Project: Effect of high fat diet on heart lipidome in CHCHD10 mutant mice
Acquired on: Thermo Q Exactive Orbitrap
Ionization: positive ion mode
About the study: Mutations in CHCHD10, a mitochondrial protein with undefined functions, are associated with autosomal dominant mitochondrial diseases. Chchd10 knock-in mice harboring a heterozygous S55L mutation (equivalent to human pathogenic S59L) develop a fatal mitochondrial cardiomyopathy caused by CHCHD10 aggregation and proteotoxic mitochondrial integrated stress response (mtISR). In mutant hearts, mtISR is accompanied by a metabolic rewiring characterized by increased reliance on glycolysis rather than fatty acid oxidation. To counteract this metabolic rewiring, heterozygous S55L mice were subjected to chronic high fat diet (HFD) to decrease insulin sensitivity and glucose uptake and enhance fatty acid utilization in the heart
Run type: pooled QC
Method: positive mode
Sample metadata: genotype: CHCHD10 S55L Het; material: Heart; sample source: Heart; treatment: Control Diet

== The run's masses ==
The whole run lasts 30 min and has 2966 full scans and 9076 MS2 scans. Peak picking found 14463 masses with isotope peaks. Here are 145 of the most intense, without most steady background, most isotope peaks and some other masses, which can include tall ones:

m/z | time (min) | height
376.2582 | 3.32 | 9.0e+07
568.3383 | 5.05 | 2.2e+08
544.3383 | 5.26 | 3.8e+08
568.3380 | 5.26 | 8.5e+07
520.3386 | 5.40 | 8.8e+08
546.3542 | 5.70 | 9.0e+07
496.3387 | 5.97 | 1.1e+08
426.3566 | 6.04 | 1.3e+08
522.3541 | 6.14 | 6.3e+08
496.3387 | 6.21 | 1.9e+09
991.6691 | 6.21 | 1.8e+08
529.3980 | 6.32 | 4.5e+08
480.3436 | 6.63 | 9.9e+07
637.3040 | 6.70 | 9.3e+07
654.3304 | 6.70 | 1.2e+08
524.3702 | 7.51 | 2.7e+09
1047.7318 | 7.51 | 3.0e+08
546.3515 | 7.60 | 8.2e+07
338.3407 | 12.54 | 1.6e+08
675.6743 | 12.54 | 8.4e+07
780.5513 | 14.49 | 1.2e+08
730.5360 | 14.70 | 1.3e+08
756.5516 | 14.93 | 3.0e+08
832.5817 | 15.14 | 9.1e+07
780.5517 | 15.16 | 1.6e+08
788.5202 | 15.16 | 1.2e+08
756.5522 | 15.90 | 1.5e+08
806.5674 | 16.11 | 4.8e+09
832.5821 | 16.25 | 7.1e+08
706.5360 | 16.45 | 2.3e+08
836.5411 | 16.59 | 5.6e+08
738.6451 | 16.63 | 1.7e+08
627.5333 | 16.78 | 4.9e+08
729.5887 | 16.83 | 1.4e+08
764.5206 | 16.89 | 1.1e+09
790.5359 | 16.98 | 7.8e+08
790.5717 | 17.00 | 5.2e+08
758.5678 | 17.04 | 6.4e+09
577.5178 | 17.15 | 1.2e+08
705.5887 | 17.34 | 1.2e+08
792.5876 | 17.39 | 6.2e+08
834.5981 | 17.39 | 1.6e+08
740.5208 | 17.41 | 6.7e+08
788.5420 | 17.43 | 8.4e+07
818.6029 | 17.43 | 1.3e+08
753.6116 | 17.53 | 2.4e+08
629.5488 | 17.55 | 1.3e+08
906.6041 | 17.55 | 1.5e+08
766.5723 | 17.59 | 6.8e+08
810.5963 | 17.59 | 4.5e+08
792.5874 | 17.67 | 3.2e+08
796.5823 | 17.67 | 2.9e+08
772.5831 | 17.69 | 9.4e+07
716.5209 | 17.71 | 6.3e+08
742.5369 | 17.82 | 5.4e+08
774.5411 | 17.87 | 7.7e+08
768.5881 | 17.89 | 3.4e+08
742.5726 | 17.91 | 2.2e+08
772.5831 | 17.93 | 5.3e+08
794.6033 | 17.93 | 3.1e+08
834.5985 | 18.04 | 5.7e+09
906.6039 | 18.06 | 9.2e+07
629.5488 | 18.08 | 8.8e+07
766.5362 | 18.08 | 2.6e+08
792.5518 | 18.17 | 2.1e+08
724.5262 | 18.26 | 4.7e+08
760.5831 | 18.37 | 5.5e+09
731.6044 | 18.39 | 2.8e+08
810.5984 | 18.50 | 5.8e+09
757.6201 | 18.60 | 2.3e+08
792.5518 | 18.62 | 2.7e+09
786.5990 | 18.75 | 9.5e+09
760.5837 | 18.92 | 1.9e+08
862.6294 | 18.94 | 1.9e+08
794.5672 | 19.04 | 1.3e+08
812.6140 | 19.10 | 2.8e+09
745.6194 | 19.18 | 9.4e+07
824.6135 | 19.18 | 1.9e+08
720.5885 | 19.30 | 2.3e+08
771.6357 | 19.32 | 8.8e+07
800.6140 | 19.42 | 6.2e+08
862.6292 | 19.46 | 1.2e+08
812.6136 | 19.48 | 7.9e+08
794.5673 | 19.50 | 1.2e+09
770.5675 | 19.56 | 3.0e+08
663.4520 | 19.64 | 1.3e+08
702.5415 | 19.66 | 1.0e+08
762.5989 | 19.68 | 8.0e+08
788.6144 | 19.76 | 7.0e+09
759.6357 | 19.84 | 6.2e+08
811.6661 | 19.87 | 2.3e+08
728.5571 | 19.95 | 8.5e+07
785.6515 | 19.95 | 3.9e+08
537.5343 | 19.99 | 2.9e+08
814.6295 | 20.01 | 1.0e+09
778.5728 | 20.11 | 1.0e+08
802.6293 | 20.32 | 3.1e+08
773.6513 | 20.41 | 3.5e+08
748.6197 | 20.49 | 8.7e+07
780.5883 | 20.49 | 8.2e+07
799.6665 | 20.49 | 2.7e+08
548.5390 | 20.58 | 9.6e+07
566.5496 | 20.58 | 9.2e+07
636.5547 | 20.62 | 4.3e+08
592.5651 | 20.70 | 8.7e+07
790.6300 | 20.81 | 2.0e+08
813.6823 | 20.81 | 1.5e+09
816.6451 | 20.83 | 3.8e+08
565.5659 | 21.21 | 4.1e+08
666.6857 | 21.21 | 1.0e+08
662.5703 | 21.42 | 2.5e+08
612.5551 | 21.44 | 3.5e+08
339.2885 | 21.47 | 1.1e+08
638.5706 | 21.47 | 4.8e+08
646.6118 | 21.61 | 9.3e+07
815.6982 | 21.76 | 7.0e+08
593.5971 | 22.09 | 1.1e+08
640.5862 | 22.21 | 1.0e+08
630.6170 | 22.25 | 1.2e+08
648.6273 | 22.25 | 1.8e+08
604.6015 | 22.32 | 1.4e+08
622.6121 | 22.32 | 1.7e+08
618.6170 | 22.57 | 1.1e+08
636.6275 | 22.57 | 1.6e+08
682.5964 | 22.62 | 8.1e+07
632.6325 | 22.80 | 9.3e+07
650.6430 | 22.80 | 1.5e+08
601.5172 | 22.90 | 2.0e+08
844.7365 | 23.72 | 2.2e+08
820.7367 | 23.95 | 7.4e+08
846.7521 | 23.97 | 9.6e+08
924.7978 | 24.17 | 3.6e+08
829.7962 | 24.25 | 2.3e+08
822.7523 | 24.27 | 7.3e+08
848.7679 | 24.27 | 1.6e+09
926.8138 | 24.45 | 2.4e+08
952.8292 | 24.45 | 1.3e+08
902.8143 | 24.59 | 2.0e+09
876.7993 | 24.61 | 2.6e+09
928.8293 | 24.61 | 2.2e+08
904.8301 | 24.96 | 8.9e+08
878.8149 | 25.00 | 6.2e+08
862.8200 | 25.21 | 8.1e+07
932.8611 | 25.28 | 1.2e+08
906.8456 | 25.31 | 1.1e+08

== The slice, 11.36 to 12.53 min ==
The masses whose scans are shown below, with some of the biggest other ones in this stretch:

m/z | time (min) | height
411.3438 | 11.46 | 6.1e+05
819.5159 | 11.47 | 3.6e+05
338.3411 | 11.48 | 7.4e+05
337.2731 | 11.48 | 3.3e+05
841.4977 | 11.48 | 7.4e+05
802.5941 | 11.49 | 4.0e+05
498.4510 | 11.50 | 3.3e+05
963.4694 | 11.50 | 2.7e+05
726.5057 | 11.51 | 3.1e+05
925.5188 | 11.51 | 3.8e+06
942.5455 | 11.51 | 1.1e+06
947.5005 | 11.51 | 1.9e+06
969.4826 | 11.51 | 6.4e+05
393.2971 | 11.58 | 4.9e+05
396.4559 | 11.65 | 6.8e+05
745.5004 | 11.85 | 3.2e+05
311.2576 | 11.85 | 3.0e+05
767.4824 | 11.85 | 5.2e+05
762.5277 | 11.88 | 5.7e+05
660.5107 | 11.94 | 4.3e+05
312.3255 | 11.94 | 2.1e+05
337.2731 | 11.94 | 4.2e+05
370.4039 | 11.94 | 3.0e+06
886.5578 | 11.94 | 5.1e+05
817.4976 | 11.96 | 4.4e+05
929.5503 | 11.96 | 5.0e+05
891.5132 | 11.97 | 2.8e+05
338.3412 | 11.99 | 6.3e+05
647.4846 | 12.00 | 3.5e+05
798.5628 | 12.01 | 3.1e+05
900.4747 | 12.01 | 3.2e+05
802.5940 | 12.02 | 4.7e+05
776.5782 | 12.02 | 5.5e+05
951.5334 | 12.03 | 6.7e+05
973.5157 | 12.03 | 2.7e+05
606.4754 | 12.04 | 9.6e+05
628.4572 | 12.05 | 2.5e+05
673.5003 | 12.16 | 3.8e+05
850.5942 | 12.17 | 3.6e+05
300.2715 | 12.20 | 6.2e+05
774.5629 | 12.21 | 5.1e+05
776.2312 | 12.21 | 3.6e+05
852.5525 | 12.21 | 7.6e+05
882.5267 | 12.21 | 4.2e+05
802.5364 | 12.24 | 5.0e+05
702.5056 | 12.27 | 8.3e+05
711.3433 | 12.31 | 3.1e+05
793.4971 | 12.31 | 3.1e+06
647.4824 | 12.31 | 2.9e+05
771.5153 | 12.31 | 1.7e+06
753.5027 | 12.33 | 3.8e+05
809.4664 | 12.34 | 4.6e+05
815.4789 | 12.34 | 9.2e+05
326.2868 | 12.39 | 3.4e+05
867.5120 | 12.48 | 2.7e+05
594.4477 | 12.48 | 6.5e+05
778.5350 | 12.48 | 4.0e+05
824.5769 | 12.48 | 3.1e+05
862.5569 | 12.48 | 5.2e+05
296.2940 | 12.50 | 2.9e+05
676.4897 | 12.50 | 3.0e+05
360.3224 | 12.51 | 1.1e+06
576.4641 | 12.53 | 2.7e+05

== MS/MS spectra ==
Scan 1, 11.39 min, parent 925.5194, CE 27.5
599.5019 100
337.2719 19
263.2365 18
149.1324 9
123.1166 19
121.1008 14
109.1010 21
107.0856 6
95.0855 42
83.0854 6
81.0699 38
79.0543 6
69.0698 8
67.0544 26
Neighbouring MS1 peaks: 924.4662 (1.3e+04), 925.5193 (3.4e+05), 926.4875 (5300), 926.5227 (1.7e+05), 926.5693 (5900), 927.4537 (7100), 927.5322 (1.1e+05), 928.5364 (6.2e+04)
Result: Low-mass fragments fit 149.1324 C11H17+, 123.1166 C9H15+, 121.1008 C9H13+, 109.1010 C8H13+, 107.0856 C8H11+, 95.0855 C7H11+, 83.0854 C6H11+, 81.0699 C6H9+, 79.0543 C6H7+, 69.0698 C5H9+, 67.0544 C5H7+. Formula: undetermined. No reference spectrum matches.

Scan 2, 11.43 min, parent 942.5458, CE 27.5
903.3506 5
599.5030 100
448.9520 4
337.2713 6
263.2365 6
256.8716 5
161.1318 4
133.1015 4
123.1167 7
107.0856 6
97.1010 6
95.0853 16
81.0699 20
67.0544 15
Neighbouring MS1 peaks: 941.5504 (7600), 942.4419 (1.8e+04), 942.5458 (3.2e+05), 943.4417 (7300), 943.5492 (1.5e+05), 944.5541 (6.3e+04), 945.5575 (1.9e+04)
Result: Low-mass fragments fit 123.1167 C9H15+, 107.0856 C8H11+, 97.1010 C7H13+, 95.0853 C7H11+, 81.0699 C6H9+, 67.0544 C5H7+. Formula: undetermined. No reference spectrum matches.

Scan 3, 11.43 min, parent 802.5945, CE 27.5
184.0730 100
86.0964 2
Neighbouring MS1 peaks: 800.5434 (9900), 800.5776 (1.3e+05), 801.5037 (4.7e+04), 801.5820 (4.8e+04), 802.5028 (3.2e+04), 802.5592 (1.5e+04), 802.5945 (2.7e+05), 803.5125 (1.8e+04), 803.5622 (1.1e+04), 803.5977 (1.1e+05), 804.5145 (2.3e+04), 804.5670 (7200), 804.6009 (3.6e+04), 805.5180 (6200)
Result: Likely the lipid PC 36:2;O (C44H84NO9P, [M+H]+). Confidence 0.80.

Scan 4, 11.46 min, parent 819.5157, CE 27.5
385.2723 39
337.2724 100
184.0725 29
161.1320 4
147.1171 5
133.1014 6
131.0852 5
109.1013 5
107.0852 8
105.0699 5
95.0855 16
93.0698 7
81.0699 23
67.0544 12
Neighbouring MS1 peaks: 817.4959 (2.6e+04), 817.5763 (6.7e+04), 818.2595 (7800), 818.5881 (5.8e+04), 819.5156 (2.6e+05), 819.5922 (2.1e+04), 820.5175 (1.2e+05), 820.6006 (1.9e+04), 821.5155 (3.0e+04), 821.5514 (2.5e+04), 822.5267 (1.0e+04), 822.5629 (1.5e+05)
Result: Ion formula probably C46H76O10P+.
Assigned peaks: 385.2723 = C25H37O3+; 337.2724 = C21H37O3+; 147.1171 = C11H15+; 133.1014 = C10H13+; 131.0852 = C10H11+; 109.1013 = C8H13+; 107.0852 = C8H11+; 105.0699 = C8H9+; 95.0855 = C7H11+; 93.0698 = C7H9+; 81.0699 = C6H9+; 67.0544 = C5H7+

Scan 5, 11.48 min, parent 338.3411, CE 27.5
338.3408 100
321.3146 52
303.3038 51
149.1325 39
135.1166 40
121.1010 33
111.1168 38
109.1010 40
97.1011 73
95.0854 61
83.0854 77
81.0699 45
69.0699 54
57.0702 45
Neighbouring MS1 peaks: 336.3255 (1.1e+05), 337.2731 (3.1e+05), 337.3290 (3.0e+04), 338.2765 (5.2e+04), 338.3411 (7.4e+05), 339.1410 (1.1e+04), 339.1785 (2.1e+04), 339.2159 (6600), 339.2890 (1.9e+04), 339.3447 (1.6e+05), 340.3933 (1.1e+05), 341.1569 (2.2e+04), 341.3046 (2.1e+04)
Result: C22H44NO+; most likely C22H43NO as [M+H]+. No structure assigned. Confidence 0.95.
Assigned peaks: 338.3408 = precursor; 321.3146 = C22H41O+ (NH3 lost); 303.3038 = C22H39+ (H2O + NH3 lost); 149.1325 = C11H17+; 135.1166 = C10H15+; 121.1010 = C9H13+; 111.1168 = C8H15+; 109.1010 = C8H13+; 97.1011 = C7H13+; 95.0854 = C7H11+; 83.0854 = C6H11+; 81.0699 = C6H9+; 69.0699 = C5H9+; 57.0702 = C4H9+

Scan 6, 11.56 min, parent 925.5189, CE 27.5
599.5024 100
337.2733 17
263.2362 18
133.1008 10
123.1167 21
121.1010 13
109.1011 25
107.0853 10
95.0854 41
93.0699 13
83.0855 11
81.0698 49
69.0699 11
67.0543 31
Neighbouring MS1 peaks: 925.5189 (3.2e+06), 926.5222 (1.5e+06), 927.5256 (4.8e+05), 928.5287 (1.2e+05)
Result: Low-mass fragments fit 133.1008 C10H13+, 123.1167 C9H15+, 121.1010 C9H13+, 109.1011 C8H13+, 107.0853 C8H11+, 95.0854 C7H11+, 93.0699 C7H9+, 83.0855 C6H11+, 81.0698 C6H9+, 69.0699 C5H9+, 67.0543 C5H7+. Formula: undetermined. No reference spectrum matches.

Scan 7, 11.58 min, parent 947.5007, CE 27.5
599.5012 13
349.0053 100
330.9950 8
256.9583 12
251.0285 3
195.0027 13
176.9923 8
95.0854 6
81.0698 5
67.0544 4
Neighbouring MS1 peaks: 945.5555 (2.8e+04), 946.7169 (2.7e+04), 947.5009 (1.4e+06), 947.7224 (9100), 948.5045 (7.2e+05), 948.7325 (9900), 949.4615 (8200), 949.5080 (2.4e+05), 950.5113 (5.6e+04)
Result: Low-mass fragments fit 95.0854 C7H11+, 81.0698 C6H9+. Formula: undetermined. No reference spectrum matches.

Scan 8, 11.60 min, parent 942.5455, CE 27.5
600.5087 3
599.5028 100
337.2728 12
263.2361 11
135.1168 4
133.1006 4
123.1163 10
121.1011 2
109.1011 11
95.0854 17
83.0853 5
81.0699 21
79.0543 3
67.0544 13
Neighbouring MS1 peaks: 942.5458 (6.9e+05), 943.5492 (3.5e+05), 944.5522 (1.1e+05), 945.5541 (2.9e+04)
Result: Low-mass fragments fit 123.1163 C9H15+, 109.1011 C8H13+, 95.0854 C7H11+, 81.0699 C6H9+, 67.0544 C5H7+. Formula: undetermined. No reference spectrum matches.

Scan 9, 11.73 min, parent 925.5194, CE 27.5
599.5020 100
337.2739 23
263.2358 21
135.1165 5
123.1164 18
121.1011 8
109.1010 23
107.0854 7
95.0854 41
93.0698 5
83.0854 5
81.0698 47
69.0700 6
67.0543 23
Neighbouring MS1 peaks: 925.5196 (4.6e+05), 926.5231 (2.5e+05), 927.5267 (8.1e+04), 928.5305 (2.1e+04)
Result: Low-mass fragments fit 135.1165 C10H15+, 123.1164 C9H15+, 121.1011 C9H13+, 109.1010 C8H13+, 107.0854 C8H11+, 95.0854 C7H11+, 93.0698 C7H9+, 83.0854 C6H11+, 81.0698 C6H9+, 69.0700 C5H9+, 67.0543 C5H7+. Formula: undetermined. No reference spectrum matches.

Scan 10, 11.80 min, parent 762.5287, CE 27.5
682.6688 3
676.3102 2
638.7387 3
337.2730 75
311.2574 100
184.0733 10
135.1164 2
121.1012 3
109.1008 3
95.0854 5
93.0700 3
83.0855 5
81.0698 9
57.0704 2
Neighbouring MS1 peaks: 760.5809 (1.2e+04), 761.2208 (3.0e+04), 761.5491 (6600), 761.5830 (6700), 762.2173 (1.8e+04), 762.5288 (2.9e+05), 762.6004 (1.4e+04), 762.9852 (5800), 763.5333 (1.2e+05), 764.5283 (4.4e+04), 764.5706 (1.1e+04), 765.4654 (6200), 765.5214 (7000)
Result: Ion formula probably C40H77NO10P+.
Assigned peaks: 337.2730 = C21H37O3+; 311.2574 = C19H35O3+; 95.0854 = C7H11+; 83.0855 = C6H11+; 81.0698 = C6H9+

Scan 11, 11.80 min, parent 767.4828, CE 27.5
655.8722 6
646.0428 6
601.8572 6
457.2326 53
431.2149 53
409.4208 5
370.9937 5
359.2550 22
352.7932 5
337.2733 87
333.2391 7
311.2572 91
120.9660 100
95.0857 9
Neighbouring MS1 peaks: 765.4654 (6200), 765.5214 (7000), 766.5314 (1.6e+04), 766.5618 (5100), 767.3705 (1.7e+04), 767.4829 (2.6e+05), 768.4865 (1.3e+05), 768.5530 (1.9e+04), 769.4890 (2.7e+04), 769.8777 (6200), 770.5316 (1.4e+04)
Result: Appears at about the same time as scan 10, and the two masses fit one molecule, C40H73O10P, as [M+NH4]+ there and [M+Na]+ here. The ion is then C40H73NaO10P+.
Assigned peaks: 431.2149 = C19H37NaO7P+; 359.2550 = C21H36NaO3+; 337.2733 = C21H37O3+; 333.2391 = C19H34NaO3+; 311.2572 = C19H35O3+; 95.0857 = C7H11+

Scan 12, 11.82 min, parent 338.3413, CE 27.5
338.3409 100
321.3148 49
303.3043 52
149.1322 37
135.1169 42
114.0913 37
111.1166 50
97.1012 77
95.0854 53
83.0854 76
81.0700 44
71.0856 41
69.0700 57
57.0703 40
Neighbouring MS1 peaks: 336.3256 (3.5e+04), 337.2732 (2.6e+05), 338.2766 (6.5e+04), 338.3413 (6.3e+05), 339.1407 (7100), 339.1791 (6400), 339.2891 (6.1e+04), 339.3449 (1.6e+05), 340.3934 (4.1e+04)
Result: C22H44NO+; most likely C22H43NO as [M+H]+. No structure assigned. Confidence 0.96. Class: Fatty Acyls.
Assigned peaks: 338.3409 = precursor; 321.3148 = C22H41O+ (NH3 lost); 303.3043 = C22H39+ (H2O + NH3 lost); 149.1322 = C11H17+; 135.1169 = C10H15+; 114.0913 = C6H12NO+; 111.1166 = C8H15+; 97.1012 = C7H13+; 95.0854 = C7H11+; 83.0854 = C6H11+; 81.0700 = C6H9+; 71.0856 = C5H11+; 69.0700 = C5H9+; 57.0703 = C4H9+

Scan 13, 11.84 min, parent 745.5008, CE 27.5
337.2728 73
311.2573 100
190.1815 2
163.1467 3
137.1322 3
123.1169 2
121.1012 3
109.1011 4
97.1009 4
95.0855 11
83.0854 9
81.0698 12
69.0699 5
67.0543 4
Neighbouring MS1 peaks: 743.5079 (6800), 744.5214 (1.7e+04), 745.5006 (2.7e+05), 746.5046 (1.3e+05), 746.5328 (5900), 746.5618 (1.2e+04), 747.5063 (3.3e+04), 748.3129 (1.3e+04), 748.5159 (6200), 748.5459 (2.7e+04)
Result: Appears at about the same time as scan 10, and the two masses fit one molecule, C40H73O10P, as [M+NH4]+ there and [M+H]+ here. That would make the ion C40H74O10P+.
Assigned peaks: 337.2728 = C21H37O3+; 311.2573 = C19H35O3+; 97.1009 = C7H13+; 95.0855 = C7H11+; 83.0854 = C6H11+; 81.0698 = C6H9+; 69.0699 = C5H9+; 67.0543 = C5H7+

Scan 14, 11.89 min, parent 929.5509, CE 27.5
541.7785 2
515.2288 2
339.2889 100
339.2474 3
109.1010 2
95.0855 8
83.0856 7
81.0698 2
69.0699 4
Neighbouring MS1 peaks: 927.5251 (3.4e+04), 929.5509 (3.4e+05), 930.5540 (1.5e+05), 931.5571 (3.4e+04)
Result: Ion formula probably C45H87O15P2+. Confidence 0.51.
Assigned peaks: 339.2889 = C21H39O3+; 95.0855 = C7H11+; 83.0856 = C6H11+
Ranked candidates for C45H86O15P2 [M+H]+: CCCCCCCCC=CCCCCCCCC(=O)OCC(O)COP(=O)(O)OCC(O)COP(=O)(O)OCC(O)COC(=O)CCCCCCCC=CCCCCCCCC 0.20; other 0.80

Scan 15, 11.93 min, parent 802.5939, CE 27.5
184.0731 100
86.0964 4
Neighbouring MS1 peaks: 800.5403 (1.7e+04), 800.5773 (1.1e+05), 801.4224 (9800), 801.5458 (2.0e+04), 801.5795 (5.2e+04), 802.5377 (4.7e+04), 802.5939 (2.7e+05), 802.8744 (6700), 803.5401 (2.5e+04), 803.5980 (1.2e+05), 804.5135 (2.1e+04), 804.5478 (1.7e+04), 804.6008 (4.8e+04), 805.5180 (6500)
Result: Likely the lipid PC 36:2;O (C44H84NO9P, [M+H]+). Confidence 0.81.

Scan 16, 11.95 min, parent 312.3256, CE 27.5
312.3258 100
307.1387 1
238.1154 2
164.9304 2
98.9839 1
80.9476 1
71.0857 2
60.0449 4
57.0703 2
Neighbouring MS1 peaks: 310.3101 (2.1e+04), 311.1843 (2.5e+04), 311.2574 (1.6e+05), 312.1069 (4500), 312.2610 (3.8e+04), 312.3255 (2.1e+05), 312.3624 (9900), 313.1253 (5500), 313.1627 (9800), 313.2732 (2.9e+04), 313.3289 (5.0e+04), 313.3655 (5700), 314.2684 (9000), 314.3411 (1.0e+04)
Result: Ion formula probably C20H42NO+. Confidence 0.84.
Assigned peaks: 312.3258 = precursor; 71.0857 = C5H11+; 60.0449 = C2H6NO+; 57.0703 = C4H9+
Ranked candidates for C20H41NO [M+H]+: N-octadecylacetamide, CCCCCCCCCCCCCCCCCCNC(C)=O 0.09; N-octadecan-2-ylacetamide, CCCCCCCCCCCCCCCCC(C)NC(C)=O 0.05; 2-octadecan-9-yloxazetidine, CCCCCCCCCC(CCCCCCCC)N1CCO1 0.04; other 0.82

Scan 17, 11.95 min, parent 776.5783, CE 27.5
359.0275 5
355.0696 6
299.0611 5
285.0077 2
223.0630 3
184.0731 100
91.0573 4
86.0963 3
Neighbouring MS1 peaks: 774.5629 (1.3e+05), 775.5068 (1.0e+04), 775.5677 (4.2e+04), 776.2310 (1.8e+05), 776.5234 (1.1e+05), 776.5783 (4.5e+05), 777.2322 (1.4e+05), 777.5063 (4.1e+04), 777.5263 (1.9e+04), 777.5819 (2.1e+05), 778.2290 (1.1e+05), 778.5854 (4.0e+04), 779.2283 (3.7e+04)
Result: Likely the lipid PC 34:1;O (C42H82NO9P, [M+H]+). Confidence 0.75.

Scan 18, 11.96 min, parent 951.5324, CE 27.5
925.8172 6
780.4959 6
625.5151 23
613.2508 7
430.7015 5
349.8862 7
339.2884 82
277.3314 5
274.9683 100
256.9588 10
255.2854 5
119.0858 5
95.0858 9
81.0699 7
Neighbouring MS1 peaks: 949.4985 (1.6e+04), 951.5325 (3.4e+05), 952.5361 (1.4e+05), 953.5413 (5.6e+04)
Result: Comes out with scan 14, and the two masses fit one molecule, C45H86O15P2, as [M+H]+ there and [M+Na]+ here. Without that clue: Low-mass fragments fit 119.0858 C9H11+, 95.0858 C7H11+, 81.0699 C6H9+. Formula: undetermined. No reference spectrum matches.

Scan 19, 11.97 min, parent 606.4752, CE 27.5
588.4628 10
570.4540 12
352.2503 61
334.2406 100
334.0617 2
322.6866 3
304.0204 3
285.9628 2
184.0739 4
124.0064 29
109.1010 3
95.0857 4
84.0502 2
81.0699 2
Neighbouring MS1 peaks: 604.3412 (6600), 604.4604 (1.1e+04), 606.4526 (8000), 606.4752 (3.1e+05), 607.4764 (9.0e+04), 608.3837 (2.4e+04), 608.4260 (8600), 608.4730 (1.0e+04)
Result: C33H68NO6S+; most likely C33H67NO6S as [M+H]+. No structure assigned. Confidence 0.85.
Assigned peaks: 588.4628 = C33H66NO5S+ (H2O lost); 570.4540 = C33H64NO4S+ (2 H2O lost); 352.2503 = C17H38NO4S+; 334.2406 = C17H36NO3S+; 124.0064 = C2H6NO3S+; 95.0857 = C7H11+
Ranked candidates for C33H67NO6S [M+H]+: CC(C)CCCCCCCCCCCC(O)C(=O)NC(CS(=O)(=O)O)C(O)CCCCCCCCCCCC(C)C (in silico) 0.07; CCCCCCCCCCCCCCC(O)C(=O)NC(CS(=O)(=O)O)C(O)CCCCCCCCCCCCCC 0.04; other 0.89

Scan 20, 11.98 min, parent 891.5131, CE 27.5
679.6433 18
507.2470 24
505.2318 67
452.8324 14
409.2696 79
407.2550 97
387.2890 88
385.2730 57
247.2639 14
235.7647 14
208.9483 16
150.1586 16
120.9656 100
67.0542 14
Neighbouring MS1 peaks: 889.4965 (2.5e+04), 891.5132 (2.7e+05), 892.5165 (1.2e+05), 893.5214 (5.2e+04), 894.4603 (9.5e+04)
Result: Ion formula probably C50H77NaO10P+. Confidence 0.80. Class: Glycerophospholipids.
Assigned peaks: 507.2470 = C25H41NaO7P+; 505.2318 = C25H39NaO7P+; 387.2890 = C25H39O3+; 385.2730 = C25H37O3+; 208.9483 = C4H2O8P+; 67.0542 = C5H7+

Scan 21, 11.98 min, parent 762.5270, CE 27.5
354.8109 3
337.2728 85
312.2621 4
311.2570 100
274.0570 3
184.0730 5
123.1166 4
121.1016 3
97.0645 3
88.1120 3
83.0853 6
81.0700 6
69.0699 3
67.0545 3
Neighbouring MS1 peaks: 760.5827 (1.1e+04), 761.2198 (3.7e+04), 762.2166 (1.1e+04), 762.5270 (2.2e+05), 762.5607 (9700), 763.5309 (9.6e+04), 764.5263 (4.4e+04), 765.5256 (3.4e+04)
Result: Ion formula probably C40H77NO10P+.
Assigned peaks: 337.2728 = C21H37O3+; 311.2570 = C19H35O3+; 83.0853 = C6H11+; 81.0700 = C6H9+

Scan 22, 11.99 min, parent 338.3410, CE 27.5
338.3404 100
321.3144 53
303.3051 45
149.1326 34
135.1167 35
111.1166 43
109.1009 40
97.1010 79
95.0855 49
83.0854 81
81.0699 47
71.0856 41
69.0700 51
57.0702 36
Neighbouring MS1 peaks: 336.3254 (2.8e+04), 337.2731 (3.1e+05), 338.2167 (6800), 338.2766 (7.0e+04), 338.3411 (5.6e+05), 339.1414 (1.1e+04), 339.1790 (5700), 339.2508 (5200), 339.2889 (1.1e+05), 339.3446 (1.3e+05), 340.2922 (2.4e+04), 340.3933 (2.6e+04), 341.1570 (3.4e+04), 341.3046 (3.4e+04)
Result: C22H44NO+; most likely C22H43NO as [M+H]+. No structure assigned. Confidence 0.95. Class: Fatty Acyls.
Assigned peaks: 338.3404 = precursor; 321.3144 = C22H41O+ (NH3 lost); 303.3051 = C22H39+ (H2O + NH3 lost); 149.1326 = C11H17+; 135.1167 = C10H15+; 111.1166 = C8H15+; 109.1009 = C8H13+; 97.1010 = C7H13+; 95.0855 = C7H11+; 83.0854 = C6H11+; 81.0699 = C6H9+; 71.0856 = C5H11+; 69.0700 = C5H9+; 57.0702 = C4H9+

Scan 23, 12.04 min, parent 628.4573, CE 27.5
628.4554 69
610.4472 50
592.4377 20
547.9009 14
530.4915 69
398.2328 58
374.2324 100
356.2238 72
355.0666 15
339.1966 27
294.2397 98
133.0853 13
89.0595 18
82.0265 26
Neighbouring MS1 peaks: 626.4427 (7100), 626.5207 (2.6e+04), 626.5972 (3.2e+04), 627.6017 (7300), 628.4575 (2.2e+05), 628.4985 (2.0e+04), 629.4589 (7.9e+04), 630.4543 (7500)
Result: Comes out with scan 19, and together they fit one molecule, C33H67NO6S, as [M+H]+ there and [M+Na]+ here. That would make the ion C33H67NNaO6S+.
Assigned peaks: 628.4554 = precursor; 610.4472 = C33H65NNaO5S+ (H2O lost); 530.4915 = C33H65NNaO2+ (H2O4S lost); 398.2328 = C19H37NNaO4S+; 374.2324 = C17H37NNaO4S+; 339.1966 = C17H32NaO3S+; 294.2397 = C16H33NNaO2+; 82.0265 = C2H5NNaO+

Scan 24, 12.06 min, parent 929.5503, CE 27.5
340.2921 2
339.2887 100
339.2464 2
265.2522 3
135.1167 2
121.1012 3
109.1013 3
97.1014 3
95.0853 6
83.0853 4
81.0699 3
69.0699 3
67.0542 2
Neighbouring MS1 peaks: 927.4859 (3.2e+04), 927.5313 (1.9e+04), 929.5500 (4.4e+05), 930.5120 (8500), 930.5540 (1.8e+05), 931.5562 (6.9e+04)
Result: Ion formula probably C45H87O15P2+. Confidence 0.51.
Assigned peaks: 339.2887 = C21H39O3+; 95.0853 = C7H11+
Ranked candidates for C45H86O15P2 [M+H]+: CCCCCCCCC=CCCCCCCCC(=O)OCC(O)COP(=O)(O)OCC(O)COP(=O)(O)OCC(O)COC(=O)CCCCCCCC=CCCCCCCCC 0.20; other 0.80

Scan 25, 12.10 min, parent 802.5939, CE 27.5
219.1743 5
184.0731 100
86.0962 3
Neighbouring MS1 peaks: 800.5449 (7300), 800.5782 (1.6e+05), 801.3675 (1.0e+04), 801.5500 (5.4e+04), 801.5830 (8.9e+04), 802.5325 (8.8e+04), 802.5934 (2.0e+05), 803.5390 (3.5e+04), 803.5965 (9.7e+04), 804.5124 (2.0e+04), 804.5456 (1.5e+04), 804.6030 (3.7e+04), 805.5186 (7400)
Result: Likely the lipid PC 36:2;O (C44H84NO9P, [M+H]+). Confidence 0.83.
Assigned peaks: 219.1743 = C15H23O+

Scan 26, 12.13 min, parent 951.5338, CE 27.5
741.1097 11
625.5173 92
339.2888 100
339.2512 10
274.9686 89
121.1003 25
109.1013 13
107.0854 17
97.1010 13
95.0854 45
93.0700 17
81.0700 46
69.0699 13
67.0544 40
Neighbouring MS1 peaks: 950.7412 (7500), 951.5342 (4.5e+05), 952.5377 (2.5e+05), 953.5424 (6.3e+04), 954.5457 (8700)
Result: This mass peaks at the same time as that of scan 14, and together they fit one molecule, C45H86O15P2, as [M+H]+ there and [M+Na]+ here. Without that clue: Low-mass fragments fit 109.1013 C8H13+, 107.0854 C8H11+, 97.1010 C7H13+, 95.0854 C7H11+, 93.0700 C7H9+, 81.0700 C6H9+, 69.0699 C5H9+, 67.0544 C5H7+. Formula: undetermined. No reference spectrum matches.

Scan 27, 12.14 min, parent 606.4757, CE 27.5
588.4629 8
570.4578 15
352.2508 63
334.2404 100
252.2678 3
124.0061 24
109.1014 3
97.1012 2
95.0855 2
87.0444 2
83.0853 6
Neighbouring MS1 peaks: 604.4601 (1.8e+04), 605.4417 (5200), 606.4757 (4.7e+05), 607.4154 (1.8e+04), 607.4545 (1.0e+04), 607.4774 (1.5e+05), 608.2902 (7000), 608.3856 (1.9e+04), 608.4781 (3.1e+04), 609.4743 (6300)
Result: C33H68NO6S+; most likely C33H67NO6S as [M+H]+. No structure assigned. Confidence 0.86.
Assigned peaks: 588.4629 = C33H66NO5S+ (H2O lost); 352.2508 = C17H38NO4S+; 334.2404 = C17H36NO3S+; 124.0061 = C2H6NO3S+; 83.0853 = C6H11+
Ranked candidates for C33H67NO6S [M+H]+: CC(C)CCCCCCCCCCCC(O)C(=O)NC(CS(=O)(=O)O)C(O)CCCCCCCCCCCC(C)C (in silico) 0.07; CCCCCCCCCCCCCCC(O)C(=O)NC(CS(=O)(=O)O)C(O)CCCCCCCCCCCCCC 0.04; other 0.89

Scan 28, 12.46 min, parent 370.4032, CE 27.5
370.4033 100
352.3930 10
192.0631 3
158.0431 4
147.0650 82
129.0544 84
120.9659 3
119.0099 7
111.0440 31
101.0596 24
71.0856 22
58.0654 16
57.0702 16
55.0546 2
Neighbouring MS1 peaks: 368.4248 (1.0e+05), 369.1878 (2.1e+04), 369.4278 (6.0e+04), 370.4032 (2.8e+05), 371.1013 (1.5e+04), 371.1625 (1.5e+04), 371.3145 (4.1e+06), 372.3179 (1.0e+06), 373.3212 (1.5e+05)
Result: Precursor loses H2O to 352.3930. Low-mass fragments fit 147.0650 C6H11O4+, 129.0544 C6H9O3+, 111.0440 C6H7O2+, 101.0596 C5H9O2+, 71.0856 C5H11+, 58.0654 C3H8N+, 57.0702 C4H9+. Formula: undetermined. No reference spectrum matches.

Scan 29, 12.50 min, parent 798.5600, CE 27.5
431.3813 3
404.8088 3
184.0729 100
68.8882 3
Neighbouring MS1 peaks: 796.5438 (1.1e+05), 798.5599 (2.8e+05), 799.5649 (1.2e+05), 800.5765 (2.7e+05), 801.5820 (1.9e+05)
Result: This mass peaks at the same time as that of scan 17, and together they fit one molecule, C42H82NO9P, as [M+H]+ there and [M+Na]+ here. Going by this scan only: Ion formula probably C44H81NO9P+. Confidence 0.53.

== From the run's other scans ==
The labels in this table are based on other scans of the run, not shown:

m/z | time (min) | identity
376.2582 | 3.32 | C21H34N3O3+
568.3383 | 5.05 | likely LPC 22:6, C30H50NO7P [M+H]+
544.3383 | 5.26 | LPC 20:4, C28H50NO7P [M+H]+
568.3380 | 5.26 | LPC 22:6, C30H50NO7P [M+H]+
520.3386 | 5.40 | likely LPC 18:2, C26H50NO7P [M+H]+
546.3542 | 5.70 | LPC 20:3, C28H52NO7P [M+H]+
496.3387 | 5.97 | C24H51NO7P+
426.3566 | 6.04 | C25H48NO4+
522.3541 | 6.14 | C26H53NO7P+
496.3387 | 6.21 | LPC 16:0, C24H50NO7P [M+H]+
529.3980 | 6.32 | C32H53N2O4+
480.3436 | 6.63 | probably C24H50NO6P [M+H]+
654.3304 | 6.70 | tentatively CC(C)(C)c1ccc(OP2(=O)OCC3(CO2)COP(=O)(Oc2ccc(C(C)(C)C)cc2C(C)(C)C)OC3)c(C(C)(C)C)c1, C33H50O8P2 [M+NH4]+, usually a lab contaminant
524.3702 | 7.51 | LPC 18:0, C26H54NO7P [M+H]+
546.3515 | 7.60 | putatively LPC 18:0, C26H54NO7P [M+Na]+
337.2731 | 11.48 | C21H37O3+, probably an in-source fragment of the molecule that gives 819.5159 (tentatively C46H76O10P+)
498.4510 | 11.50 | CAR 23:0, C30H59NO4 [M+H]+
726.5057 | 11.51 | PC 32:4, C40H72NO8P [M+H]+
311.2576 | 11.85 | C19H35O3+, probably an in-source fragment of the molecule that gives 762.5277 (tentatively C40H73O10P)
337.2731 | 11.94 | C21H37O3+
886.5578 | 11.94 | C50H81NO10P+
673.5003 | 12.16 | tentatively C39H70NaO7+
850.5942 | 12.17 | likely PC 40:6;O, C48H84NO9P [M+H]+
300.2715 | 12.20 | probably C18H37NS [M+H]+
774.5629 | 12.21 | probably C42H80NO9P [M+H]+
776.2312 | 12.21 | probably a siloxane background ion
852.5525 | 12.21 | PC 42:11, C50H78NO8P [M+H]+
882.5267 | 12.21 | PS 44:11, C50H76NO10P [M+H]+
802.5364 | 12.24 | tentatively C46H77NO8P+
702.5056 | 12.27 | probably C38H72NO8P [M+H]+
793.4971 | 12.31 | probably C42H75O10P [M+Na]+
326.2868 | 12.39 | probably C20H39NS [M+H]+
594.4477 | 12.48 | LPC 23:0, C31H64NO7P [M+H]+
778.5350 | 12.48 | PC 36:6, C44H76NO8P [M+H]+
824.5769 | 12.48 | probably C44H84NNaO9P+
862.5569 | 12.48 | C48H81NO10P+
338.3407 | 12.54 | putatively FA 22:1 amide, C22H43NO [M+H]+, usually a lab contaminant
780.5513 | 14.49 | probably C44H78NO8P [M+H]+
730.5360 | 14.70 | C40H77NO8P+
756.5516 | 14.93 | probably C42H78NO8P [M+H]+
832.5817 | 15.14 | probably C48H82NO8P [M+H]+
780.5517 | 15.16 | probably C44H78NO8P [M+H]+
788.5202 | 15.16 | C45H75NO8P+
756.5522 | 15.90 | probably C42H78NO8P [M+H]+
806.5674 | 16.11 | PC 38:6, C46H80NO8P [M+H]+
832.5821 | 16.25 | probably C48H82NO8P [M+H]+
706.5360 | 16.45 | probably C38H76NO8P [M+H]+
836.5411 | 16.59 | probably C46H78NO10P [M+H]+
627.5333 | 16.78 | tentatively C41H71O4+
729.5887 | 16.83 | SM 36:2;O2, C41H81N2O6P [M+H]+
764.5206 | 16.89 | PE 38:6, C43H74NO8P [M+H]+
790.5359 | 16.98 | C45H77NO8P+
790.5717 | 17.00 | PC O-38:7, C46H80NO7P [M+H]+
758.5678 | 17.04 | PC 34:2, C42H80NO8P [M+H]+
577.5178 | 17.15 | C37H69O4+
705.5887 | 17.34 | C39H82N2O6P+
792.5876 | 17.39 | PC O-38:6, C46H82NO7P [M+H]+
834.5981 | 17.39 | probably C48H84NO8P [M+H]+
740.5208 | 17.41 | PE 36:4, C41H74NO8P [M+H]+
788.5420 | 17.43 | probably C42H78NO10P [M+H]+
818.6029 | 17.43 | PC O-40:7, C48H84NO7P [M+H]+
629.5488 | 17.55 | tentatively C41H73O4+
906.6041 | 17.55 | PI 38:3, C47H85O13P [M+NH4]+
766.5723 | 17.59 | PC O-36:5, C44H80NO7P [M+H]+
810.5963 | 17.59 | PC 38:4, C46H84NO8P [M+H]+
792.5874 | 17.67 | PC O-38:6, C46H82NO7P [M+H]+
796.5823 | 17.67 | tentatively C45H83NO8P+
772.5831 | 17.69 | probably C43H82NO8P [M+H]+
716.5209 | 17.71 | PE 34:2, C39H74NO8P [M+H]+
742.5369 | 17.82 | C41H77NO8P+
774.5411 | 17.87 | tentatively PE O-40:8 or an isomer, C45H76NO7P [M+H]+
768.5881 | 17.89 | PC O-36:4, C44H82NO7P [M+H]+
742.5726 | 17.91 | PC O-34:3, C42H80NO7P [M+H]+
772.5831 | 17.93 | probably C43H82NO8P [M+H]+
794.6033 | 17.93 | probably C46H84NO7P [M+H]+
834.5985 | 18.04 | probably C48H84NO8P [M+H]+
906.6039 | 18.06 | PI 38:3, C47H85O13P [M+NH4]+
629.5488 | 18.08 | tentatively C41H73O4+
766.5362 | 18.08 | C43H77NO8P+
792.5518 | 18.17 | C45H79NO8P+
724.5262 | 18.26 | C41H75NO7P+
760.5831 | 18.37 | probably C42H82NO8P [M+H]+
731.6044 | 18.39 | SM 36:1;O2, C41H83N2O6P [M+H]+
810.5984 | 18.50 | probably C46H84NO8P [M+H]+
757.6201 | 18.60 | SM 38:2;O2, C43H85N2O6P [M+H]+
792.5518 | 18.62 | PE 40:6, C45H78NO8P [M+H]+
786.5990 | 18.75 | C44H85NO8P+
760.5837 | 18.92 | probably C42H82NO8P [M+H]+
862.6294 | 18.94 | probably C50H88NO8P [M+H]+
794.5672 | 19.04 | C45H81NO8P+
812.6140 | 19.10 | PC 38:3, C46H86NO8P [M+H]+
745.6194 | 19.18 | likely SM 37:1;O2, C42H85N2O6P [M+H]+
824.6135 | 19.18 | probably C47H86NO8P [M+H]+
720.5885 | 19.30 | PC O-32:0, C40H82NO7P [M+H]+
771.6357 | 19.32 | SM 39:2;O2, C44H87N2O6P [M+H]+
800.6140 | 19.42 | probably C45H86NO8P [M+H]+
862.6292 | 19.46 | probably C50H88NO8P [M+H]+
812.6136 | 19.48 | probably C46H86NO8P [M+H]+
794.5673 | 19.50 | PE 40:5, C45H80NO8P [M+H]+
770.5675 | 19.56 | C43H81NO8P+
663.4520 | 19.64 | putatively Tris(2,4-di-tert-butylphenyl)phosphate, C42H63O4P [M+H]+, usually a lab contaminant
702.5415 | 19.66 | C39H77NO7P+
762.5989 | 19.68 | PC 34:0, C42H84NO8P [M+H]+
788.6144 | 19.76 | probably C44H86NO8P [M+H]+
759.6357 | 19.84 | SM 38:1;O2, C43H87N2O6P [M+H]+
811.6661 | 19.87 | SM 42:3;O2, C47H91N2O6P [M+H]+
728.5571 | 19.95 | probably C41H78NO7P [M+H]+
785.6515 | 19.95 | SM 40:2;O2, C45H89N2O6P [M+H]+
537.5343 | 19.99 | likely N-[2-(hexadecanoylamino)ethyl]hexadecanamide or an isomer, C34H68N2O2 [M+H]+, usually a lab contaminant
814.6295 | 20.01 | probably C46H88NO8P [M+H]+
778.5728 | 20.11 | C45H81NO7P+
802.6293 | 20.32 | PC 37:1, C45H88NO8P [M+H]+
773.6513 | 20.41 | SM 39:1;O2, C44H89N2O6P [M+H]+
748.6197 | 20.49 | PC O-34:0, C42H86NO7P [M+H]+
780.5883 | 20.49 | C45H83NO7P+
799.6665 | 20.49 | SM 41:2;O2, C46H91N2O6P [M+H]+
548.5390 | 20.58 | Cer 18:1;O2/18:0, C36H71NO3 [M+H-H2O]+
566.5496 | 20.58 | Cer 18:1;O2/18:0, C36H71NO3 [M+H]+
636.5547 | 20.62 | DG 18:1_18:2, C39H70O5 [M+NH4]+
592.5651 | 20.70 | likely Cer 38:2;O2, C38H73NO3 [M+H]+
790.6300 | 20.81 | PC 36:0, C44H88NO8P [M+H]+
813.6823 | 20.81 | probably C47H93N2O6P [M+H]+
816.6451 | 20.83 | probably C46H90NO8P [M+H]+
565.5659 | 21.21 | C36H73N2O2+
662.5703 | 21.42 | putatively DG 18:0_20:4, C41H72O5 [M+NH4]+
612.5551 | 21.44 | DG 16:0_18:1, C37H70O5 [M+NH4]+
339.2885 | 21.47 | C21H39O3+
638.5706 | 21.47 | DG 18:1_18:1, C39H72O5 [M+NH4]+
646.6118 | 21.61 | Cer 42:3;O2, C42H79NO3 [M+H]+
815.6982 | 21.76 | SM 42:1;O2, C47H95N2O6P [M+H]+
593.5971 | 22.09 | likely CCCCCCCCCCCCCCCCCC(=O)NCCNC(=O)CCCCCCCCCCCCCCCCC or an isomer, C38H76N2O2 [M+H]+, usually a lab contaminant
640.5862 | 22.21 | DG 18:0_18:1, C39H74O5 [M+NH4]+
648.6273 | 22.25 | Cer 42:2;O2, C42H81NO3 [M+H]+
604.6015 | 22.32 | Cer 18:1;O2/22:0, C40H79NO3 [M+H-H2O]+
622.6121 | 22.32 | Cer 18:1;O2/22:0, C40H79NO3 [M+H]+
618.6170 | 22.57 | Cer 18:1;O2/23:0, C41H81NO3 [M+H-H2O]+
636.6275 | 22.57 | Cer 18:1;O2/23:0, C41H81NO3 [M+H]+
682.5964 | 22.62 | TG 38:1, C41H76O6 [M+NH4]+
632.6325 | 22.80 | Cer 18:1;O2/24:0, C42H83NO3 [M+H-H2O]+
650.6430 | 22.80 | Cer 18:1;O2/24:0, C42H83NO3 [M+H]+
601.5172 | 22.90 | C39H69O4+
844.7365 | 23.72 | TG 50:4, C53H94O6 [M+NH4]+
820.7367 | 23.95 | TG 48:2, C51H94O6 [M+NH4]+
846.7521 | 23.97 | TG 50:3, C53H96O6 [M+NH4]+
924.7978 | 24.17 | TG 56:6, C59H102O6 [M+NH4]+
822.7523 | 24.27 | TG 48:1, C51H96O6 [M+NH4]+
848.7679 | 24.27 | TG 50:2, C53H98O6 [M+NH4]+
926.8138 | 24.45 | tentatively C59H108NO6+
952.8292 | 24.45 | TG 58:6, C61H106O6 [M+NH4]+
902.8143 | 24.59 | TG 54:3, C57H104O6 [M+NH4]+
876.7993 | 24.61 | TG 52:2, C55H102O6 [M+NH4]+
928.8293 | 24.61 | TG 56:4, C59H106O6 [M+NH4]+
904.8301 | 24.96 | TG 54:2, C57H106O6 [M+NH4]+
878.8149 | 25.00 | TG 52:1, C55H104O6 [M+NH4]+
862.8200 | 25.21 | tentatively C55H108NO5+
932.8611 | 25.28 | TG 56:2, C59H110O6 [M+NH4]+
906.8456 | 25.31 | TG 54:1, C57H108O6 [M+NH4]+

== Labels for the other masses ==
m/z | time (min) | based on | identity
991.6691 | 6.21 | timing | probably [2M+H]+ of the molecule that gives 496.3387 (LPC 16:0)
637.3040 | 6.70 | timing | probably [M+H]+ of the molecule that gives 654.3304 (C33H50O8P2), usually a lab contaminant
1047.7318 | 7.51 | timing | probably [2M+H]+ of the molecule that gives 524.3702 (LPC 18:0)
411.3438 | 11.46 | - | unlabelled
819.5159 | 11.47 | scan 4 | tentatively C46H76O10P+
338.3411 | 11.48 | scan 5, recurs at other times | probably C22H43NO [M+H]+ (perhaps background, or a peak's tail)
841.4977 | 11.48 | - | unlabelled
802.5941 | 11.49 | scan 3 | likely PC 36:2;O, C44H84NO9P [M+H]+
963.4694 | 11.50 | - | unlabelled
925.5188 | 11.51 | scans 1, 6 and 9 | unlabelled
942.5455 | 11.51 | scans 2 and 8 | unlabelled
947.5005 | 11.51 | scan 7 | unlabelled
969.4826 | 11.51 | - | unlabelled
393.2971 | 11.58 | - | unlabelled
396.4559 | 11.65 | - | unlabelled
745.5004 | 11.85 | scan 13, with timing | probably [M+H]+ of the molecule that gives 762.5277 (tentatively C40H73O10P)
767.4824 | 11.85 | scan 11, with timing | probably [M+Na]+ of the molecule that gives 762.5277 (tentatively C40H73O10P)
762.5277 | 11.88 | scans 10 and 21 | tentatively C40H77NO10P+, which with 745.5004, 767.4824 and 311.2576 fits [M+NH4]+ of C40H73O10P
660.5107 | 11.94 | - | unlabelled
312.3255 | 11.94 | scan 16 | tentatively C20H42NO+
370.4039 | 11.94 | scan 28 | unlabelled
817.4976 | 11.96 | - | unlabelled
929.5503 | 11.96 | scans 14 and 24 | tentatively C45H87O15P2+, which with 951.5334 and 973.5157 fits [M+H]+ of C45H86O15P2
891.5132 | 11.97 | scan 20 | tentatively C50H77NaO10P+
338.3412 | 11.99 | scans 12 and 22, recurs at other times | probably C22H43NO [M+H]+ (perhaps background, or a peak's tail)
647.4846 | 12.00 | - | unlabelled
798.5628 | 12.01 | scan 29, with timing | tentatively C44H81NO9P+, though it may just be [M+Na]+ of the molecule that gives 776.5782 (likely PC 34:1;O)
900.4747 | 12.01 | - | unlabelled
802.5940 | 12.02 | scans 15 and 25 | likely PC 36:2;O, C44H84NO9P [M+H]+
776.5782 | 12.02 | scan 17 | likely PC 34:1;O, C42H82NO9P [M+H]+
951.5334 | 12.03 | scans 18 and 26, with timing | probably [M+Na]+ of the molecule that gives 929.5503 (tentatively C45H86O15P2)
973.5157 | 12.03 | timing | probably [M+2Na-H]+ of the molecule that gives 929.5503 (tentatively C45H86O15P2)
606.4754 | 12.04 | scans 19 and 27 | probably C33H67NO6S [M+H]+
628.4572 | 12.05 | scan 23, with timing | probably [M+Na]+ of the molecule that gives 606.4754 (C33H67NO6S)
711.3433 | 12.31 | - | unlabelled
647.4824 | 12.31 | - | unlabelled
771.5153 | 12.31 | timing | probably [M+H]+ of the molecule that gives 793.4971 (C42H75O10P)
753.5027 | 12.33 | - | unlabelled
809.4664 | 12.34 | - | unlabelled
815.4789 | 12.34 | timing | probably [M+2Na-H]+ of the molecule that gives 793.4971 (C42H75O10P)
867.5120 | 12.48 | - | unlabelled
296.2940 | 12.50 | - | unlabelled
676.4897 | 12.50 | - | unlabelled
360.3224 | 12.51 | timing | probably [M+Na]+ of the molecule that gives 338.3407 (putatively FA 22:1 amide), usually a lab contaminant
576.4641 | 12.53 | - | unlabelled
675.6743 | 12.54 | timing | probably [2M+H]+ of the molecule that gives 338.3407 (putatively FA 22:1 amide), usually a lab contaminant
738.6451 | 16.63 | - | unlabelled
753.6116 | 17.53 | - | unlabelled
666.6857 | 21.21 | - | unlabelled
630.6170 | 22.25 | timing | probably [M+H-H2O]+ of the molecule that gives 648.6273 (Cer 42:2;O2)
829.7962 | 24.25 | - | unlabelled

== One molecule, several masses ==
- At 6.21 min, 2 masses probably come from one molecule, LPC 16:0 (C24H50NO7P): 496.3387 [M+H]+ and 991.6691 [2M+H]+.
- At 6.70 min, 2 masses probably come from one molecule, tentatively CC(C)(C)c1ccc(OP2(=O)OCC3(CO2)COP(=O)(Oc2ccc(C(C)(C)C)cc2C(C)(C)C)OC3)c(C(C)(C)C)c1 (C33H50O8P2), usually a lab contaminant: 654.3304 [M+NH4]+ and 637.3040 [M+H]+.
- At 7.51 min, 2 masses probably come from one molecule, LPC 18:0 (C26H54NO7P): 524.3702 [M+H]+ and 1047.7318 [2M+H]+.
- At 11.88 min, 4 masses probably come from one molecule, C40H73O10P: 762.5277 [M+NH4]+, 745.5004 [M+H]+, 767.4824 [M+Na]+ and 311.2576 fragment.
- At 11.96 min, 3 masses probably come from one molecule, C45H86O15P2: 929.5503 [M+H]+, 951.5334 [M+Na]+ and 973.5157 [M+2Na-H]+.
- At 12.04 min, 2 masses probably come from one molecule, C33H67NO6S: 606.4754 [M+H]+ and 628.4572 [M+Na]+.
- At 12.31 min, 3 masses probably come from one molecule, C42H75O10P: 793.4971 [M+Na]+, 771.5153 [M+H]+ and 815.4789 [M+2Na-H]+.
- At 12.54 min, 3 masses probably come from one molecule, putatively FA 22:1 amide (C22H43NO), usually a lab contaminant: 338.3407 [M+H]+, 360.3224 [M+Na]+ and 675.6743 [2M+H]+.
- At 22.25 min, 2 masses probably come from one molecule, Cer 42:2;O2 (C42H81NO3): 648.6273 [M+H]+ and 630.6170 [M+H-H2O]+.